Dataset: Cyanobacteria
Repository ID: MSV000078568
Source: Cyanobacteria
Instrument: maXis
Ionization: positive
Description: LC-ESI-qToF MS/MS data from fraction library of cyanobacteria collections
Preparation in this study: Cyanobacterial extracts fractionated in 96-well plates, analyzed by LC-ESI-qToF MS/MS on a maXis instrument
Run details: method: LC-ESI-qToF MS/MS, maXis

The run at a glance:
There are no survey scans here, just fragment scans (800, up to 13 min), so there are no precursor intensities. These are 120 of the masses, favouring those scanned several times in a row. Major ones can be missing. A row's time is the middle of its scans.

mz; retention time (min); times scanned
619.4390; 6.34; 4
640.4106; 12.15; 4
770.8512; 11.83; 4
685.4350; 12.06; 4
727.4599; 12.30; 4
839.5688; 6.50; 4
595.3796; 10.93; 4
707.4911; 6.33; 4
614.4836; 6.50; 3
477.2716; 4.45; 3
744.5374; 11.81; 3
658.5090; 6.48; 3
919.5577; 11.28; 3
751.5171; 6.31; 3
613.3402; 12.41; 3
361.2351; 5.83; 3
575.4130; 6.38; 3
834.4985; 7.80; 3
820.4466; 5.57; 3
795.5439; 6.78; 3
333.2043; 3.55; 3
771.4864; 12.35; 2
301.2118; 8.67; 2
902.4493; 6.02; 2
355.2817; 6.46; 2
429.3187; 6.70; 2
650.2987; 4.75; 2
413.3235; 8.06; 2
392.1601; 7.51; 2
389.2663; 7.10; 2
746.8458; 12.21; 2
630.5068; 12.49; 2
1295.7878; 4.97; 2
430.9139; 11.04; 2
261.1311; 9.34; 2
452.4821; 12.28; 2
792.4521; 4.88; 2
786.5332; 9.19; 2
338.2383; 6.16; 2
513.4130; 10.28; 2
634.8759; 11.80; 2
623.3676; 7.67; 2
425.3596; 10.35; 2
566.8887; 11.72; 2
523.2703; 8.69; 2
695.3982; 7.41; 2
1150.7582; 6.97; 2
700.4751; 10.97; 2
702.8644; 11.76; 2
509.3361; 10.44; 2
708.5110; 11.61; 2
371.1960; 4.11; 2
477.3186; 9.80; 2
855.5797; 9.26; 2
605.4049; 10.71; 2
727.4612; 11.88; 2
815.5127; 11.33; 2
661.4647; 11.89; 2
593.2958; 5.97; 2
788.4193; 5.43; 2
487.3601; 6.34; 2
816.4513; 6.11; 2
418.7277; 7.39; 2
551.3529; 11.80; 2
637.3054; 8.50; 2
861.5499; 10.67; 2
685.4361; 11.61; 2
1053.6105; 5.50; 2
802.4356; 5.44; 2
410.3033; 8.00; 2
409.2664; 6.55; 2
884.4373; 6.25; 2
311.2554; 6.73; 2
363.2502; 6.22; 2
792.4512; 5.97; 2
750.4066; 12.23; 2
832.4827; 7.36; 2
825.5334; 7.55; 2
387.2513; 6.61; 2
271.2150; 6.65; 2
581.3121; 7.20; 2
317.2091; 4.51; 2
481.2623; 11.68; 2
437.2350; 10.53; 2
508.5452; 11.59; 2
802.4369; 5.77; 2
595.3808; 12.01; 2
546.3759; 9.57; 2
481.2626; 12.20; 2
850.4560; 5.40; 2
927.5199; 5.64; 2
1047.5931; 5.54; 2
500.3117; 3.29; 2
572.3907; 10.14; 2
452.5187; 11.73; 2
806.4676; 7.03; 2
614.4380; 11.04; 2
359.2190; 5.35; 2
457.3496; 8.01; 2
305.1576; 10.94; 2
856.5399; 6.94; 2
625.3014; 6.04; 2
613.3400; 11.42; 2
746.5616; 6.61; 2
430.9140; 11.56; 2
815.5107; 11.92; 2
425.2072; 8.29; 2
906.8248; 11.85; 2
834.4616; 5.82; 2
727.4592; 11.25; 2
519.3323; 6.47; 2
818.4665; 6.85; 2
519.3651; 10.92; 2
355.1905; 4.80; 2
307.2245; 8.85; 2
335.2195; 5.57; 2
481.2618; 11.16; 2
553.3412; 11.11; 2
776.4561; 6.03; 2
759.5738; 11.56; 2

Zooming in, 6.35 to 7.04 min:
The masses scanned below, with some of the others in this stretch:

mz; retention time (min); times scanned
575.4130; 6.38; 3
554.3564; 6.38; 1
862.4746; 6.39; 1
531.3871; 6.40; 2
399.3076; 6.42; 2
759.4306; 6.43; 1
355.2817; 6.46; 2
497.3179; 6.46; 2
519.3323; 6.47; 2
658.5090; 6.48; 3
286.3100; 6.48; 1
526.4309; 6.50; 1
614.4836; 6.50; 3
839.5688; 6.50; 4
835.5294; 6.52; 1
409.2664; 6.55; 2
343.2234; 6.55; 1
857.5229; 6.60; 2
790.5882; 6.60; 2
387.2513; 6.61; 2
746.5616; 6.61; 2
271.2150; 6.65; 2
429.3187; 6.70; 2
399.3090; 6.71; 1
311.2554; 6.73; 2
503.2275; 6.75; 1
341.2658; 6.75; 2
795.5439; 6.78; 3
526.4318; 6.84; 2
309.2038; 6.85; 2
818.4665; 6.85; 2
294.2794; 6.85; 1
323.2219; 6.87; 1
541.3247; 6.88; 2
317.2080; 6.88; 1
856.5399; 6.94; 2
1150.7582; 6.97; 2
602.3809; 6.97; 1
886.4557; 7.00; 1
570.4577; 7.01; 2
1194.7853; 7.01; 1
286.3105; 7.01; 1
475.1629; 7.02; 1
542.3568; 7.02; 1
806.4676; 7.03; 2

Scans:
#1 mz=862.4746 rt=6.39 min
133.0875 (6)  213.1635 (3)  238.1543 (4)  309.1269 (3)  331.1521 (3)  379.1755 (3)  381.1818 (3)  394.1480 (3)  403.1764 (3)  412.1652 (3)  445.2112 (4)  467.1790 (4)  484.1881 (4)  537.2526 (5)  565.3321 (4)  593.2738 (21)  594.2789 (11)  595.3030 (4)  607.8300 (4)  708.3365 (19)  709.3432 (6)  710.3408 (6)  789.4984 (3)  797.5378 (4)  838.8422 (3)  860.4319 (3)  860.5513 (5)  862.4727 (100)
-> Likely Apratoxin A, CCC(C)C1C(=O)N2CCCC2C(=O)OC(C(C)(C)C)CC(C)CC(O)C(C)C2=NC(C=C(C)C(=O)NC(Cc3ccc(OC)cc3)C(=O)N(C)C(C)C(=O)N1C)CS2 or a close isomer (C45H69N5O8S, [M+Na]+).

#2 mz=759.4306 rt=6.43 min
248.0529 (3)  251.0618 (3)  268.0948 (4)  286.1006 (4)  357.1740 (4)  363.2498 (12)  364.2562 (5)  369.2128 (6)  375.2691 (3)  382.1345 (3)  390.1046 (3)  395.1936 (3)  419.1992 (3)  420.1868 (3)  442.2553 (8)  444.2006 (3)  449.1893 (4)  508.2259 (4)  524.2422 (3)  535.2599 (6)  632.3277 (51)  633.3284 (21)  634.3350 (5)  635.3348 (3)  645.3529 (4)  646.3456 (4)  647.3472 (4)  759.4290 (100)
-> Assigned product ions: 535.2599 C29H35N4O6+, 508.2259 C27H35NNaO7+. Ion formula probably C41H60N4NaO8+.
Candidates for C41H60N4O8 [M+Na]+, with the chance of each:
- hantupeptin A, C#CCCCC1OC(=O)C(C(C)C)N(C)C(=O)C2CCCN2C(=O)C(Cc2ccccc2)OC(=O)C(C(C)CC)N(C)C(=O)C(C(C)C)NC(=O)C1C 0.15
- C#CCCCCC1OC(=O)C(C(C)C)N(C)C(=O)C2CCCN2C(=O)C(Cc2ccccc2)OC(=O)C(C(C)C)N(C)C(=O)C(C(C)C)NC(=O)C1C (in silico) 0.03
- something else 0.82

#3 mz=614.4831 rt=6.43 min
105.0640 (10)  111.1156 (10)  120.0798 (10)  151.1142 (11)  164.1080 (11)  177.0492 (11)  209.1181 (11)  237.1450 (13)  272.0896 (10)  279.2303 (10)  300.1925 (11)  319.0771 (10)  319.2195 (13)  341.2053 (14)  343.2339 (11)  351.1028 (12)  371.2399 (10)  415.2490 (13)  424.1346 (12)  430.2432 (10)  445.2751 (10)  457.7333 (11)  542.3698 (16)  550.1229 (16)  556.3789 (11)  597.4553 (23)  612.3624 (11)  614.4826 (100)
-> Composition C31H68NO10+; not identified further. A better scan would help confirm this.

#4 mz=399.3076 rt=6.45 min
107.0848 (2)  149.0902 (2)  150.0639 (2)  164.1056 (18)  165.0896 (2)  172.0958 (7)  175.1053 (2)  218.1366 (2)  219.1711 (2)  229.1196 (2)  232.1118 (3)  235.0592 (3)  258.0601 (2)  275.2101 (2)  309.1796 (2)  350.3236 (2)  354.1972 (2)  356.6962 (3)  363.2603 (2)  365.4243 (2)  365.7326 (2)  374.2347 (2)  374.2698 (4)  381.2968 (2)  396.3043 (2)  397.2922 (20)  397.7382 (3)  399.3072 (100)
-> Ion formula probably C21H44NaO5+. Another ion of the same compound would help confirm this.

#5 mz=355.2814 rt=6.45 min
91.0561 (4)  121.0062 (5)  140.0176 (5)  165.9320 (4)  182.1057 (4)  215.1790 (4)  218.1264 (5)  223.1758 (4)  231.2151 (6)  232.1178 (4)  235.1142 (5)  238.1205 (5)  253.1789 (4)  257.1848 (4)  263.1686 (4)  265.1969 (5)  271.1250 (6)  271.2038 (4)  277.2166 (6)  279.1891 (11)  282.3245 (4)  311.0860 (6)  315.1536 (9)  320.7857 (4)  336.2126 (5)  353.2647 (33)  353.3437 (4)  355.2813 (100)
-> Ion formula probably C21H39O4+. A better scan would help confirm this.

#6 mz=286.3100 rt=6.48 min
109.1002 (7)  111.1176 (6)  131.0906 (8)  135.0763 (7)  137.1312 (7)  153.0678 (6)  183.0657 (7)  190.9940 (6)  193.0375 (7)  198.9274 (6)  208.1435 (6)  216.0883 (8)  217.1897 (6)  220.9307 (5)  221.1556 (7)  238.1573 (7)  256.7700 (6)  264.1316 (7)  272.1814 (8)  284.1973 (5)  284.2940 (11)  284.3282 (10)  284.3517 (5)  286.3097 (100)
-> Ion formula probably C18H40NO+. A better scan would help confirm this.

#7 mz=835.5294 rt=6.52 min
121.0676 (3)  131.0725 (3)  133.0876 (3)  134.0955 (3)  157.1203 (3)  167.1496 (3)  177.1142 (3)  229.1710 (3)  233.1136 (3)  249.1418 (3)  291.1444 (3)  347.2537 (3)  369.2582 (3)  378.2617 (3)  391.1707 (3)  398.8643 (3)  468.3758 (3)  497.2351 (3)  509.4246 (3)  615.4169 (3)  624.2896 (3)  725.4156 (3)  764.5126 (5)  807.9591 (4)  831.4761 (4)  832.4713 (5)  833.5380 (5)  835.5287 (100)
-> Ion formula probably C48H76NaO10+. A better scan would help confirm this.

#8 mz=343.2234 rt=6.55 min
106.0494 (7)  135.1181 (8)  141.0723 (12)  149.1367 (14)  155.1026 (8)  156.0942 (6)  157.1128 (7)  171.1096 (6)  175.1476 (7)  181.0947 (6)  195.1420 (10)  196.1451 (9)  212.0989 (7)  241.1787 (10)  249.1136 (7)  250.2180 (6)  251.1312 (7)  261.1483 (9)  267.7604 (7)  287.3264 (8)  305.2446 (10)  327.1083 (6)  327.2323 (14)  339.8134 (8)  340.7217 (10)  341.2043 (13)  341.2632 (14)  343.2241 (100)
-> Ion formula probably C20H32NaO3+. Another ion of the same compound would help confirm this.

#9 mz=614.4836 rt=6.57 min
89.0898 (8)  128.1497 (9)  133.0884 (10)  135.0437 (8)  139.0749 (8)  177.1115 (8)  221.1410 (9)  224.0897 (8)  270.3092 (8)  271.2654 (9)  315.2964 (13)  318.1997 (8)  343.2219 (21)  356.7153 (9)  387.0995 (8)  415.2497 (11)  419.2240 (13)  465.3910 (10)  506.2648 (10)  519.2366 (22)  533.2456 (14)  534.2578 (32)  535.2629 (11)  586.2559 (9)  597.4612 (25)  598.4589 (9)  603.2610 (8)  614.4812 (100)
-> Composition C31H68NO10+; not identified further. A better scan would help confirm this.

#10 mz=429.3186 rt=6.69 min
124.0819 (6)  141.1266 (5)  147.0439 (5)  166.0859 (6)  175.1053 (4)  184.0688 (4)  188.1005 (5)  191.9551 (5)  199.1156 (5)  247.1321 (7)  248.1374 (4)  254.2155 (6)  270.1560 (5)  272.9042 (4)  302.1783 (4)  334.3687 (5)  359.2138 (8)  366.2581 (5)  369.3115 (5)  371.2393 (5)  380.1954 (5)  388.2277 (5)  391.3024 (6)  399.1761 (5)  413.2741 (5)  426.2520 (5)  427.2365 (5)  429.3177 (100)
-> Ion formula probably C22H46NaO6+. Another ion of the same compound would help confirm this.

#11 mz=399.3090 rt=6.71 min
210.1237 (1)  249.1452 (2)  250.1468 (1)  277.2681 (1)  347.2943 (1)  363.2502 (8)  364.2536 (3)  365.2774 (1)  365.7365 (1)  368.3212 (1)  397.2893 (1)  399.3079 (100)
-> Ion formula probably C21H44NaO5+. Another ion of the same compound would help confirm this.

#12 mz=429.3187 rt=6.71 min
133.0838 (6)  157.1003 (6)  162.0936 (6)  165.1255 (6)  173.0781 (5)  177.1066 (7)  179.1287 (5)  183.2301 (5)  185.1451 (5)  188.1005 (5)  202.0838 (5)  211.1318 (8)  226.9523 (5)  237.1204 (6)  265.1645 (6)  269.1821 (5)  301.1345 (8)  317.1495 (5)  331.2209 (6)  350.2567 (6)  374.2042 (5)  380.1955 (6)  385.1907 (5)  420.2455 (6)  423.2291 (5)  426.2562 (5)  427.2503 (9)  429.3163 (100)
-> Ion formula probably C22H46NaO6+. Another ion of the same compound would help confirm this.

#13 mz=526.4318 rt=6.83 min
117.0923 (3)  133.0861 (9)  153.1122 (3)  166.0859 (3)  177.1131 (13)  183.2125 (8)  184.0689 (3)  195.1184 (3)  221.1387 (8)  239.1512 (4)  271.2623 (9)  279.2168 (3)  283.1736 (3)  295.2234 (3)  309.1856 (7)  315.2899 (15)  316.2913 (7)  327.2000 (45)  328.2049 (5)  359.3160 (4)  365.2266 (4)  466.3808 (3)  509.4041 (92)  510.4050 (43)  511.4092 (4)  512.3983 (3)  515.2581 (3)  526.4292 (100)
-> Assigned ions: 509.4041 C27H57O8+, 327.2000 C14H31O8+, 271.2623 C17H35O2+. Composition C27H60NO8+; not identified further.

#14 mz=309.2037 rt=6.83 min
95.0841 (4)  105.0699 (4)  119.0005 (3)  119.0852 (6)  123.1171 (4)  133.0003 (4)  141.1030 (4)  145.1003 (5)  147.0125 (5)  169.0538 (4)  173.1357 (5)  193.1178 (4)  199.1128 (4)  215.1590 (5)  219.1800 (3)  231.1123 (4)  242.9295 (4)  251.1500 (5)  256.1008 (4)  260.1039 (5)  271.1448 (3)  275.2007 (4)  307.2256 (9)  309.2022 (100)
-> Composition C16H30NaO4+; not identified further. A better scan would help confirm this.

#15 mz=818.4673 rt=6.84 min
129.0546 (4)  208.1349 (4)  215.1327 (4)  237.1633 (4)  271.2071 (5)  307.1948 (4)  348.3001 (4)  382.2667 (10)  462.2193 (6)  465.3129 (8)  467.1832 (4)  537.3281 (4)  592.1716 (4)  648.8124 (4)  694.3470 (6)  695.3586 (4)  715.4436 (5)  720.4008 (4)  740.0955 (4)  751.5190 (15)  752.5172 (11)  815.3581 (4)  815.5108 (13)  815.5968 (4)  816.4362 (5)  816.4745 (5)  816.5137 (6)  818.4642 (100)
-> Ion formula probably C43H65N5NaO9+. Another ion of the same compound would help confirm this.

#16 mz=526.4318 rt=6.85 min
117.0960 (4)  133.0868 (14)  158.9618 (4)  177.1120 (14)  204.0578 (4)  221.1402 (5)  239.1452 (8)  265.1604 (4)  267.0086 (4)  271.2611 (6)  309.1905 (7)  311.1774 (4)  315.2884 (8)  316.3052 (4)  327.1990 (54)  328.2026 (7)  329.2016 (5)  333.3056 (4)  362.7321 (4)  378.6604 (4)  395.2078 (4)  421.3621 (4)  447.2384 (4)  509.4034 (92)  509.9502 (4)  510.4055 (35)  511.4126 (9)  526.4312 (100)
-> Fragment formulas: 509.4034 C27H57O8+, 327.1990 C14H31O8+, 271.2611 C17H35O2+. Composition C27H60NO8+; not identified further. Likely class: Organooxygen compounds.

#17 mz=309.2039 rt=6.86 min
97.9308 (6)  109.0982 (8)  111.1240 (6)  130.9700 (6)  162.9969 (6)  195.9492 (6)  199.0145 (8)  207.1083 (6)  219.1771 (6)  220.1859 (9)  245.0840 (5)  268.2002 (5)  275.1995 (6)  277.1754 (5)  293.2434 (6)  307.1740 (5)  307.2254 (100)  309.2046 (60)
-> Ion formula probably C16H30NaO4+. A better scan would help confirm this. Much of the strong signal is not assigned to this ion.

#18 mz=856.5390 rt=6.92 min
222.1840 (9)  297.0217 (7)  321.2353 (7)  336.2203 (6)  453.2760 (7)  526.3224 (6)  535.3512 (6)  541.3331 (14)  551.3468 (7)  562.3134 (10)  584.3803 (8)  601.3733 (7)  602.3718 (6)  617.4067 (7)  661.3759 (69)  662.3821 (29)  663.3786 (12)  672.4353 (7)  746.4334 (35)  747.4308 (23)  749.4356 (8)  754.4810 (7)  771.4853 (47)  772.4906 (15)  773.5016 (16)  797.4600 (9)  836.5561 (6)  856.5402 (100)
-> Ion formula probably C44H75N5NaO10+. A better scan would help confirm this.

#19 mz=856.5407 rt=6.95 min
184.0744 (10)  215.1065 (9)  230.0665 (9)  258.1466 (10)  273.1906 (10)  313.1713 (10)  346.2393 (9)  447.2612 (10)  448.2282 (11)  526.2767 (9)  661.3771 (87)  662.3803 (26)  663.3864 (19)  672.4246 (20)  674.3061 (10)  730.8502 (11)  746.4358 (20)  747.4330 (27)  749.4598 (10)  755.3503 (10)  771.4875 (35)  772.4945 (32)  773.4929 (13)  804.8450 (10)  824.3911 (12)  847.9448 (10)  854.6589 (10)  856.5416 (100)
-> Ion formula probably C44H75N5NaO10+. A better scan would help confirm this.

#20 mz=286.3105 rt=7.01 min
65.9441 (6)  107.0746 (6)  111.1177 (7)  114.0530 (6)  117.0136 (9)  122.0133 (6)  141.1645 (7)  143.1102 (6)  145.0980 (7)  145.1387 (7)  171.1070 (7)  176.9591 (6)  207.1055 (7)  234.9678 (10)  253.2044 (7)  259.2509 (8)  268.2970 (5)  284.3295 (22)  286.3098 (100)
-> Composition C18H40NO+; not identified further. A better scan would help confirm this.

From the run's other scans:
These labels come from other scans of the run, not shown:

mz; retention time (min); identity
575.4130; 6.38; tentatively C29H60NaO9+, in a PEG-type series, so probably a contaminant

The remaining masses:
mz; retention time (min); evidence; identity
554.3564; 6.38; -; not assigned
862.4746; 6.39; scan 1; likely Apratoxin A or an isomer, C45H69N5O8S [M+Na]+
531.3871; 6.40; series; likely a PEG-type polymer or detergent, one of a series with steps of C2H4O
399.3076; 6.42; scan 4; tentatively C21H44NaO5+, in a PEG-type series, so probably a contaminant
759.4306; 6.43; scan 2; tentatively C41H60N4NaO8+
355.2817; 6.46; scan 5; tentatively C21H39O4+, in a PEG-type series, so probably a contaminant
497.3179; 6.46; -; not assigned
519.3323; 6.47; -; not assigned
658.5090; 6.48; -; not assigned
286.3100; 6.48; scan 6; tentatively C18H40NO+
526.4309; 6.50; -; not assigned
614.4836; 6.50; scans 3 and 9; probably C31H68NO10+
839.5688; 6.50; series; likely a PEG-type polymer or detergent, one of a series with steps of C2H4O
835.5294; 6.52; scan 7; tentatively C48H76NaO10+
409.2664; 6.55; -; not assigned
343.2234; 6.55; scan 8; tentatively C20H32NaO3+
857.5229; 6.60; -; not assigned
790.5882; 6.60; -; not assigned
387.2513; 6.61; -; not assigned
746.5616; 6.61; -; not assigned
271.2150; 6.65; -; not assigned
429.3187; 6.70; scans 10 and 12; tentatively C22H46NaO6+
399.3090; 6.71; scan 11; tentatively C21H44NaO5+, in a PEG-type series, so probably a contaminant
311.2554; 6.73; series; likely a PEG-type polymer or detergent, one of a series with steps of C2H4O
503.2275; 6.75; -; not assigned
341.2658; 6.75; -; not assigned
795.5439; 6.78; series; likely a PEG-type polymer or detergent, one of a series with steps of C2H4O
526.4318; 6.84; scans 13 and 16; C27H60NO8+
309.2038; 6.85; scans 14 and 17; probably C16H30NaO4+
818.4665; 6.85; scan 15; tentatively C43H65N5NaO9+
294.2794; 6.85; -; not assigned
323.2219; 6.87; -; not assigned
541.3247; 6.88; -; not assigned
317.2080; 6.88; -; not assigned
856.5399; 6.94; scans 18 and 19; tentatively C44H75N5NaO10+
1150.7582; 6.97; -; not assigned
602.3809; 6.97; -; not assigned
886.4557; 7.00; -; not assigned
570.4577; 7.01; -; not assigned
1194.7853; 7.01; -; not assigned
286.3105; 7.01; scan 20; probably C18H40NO+
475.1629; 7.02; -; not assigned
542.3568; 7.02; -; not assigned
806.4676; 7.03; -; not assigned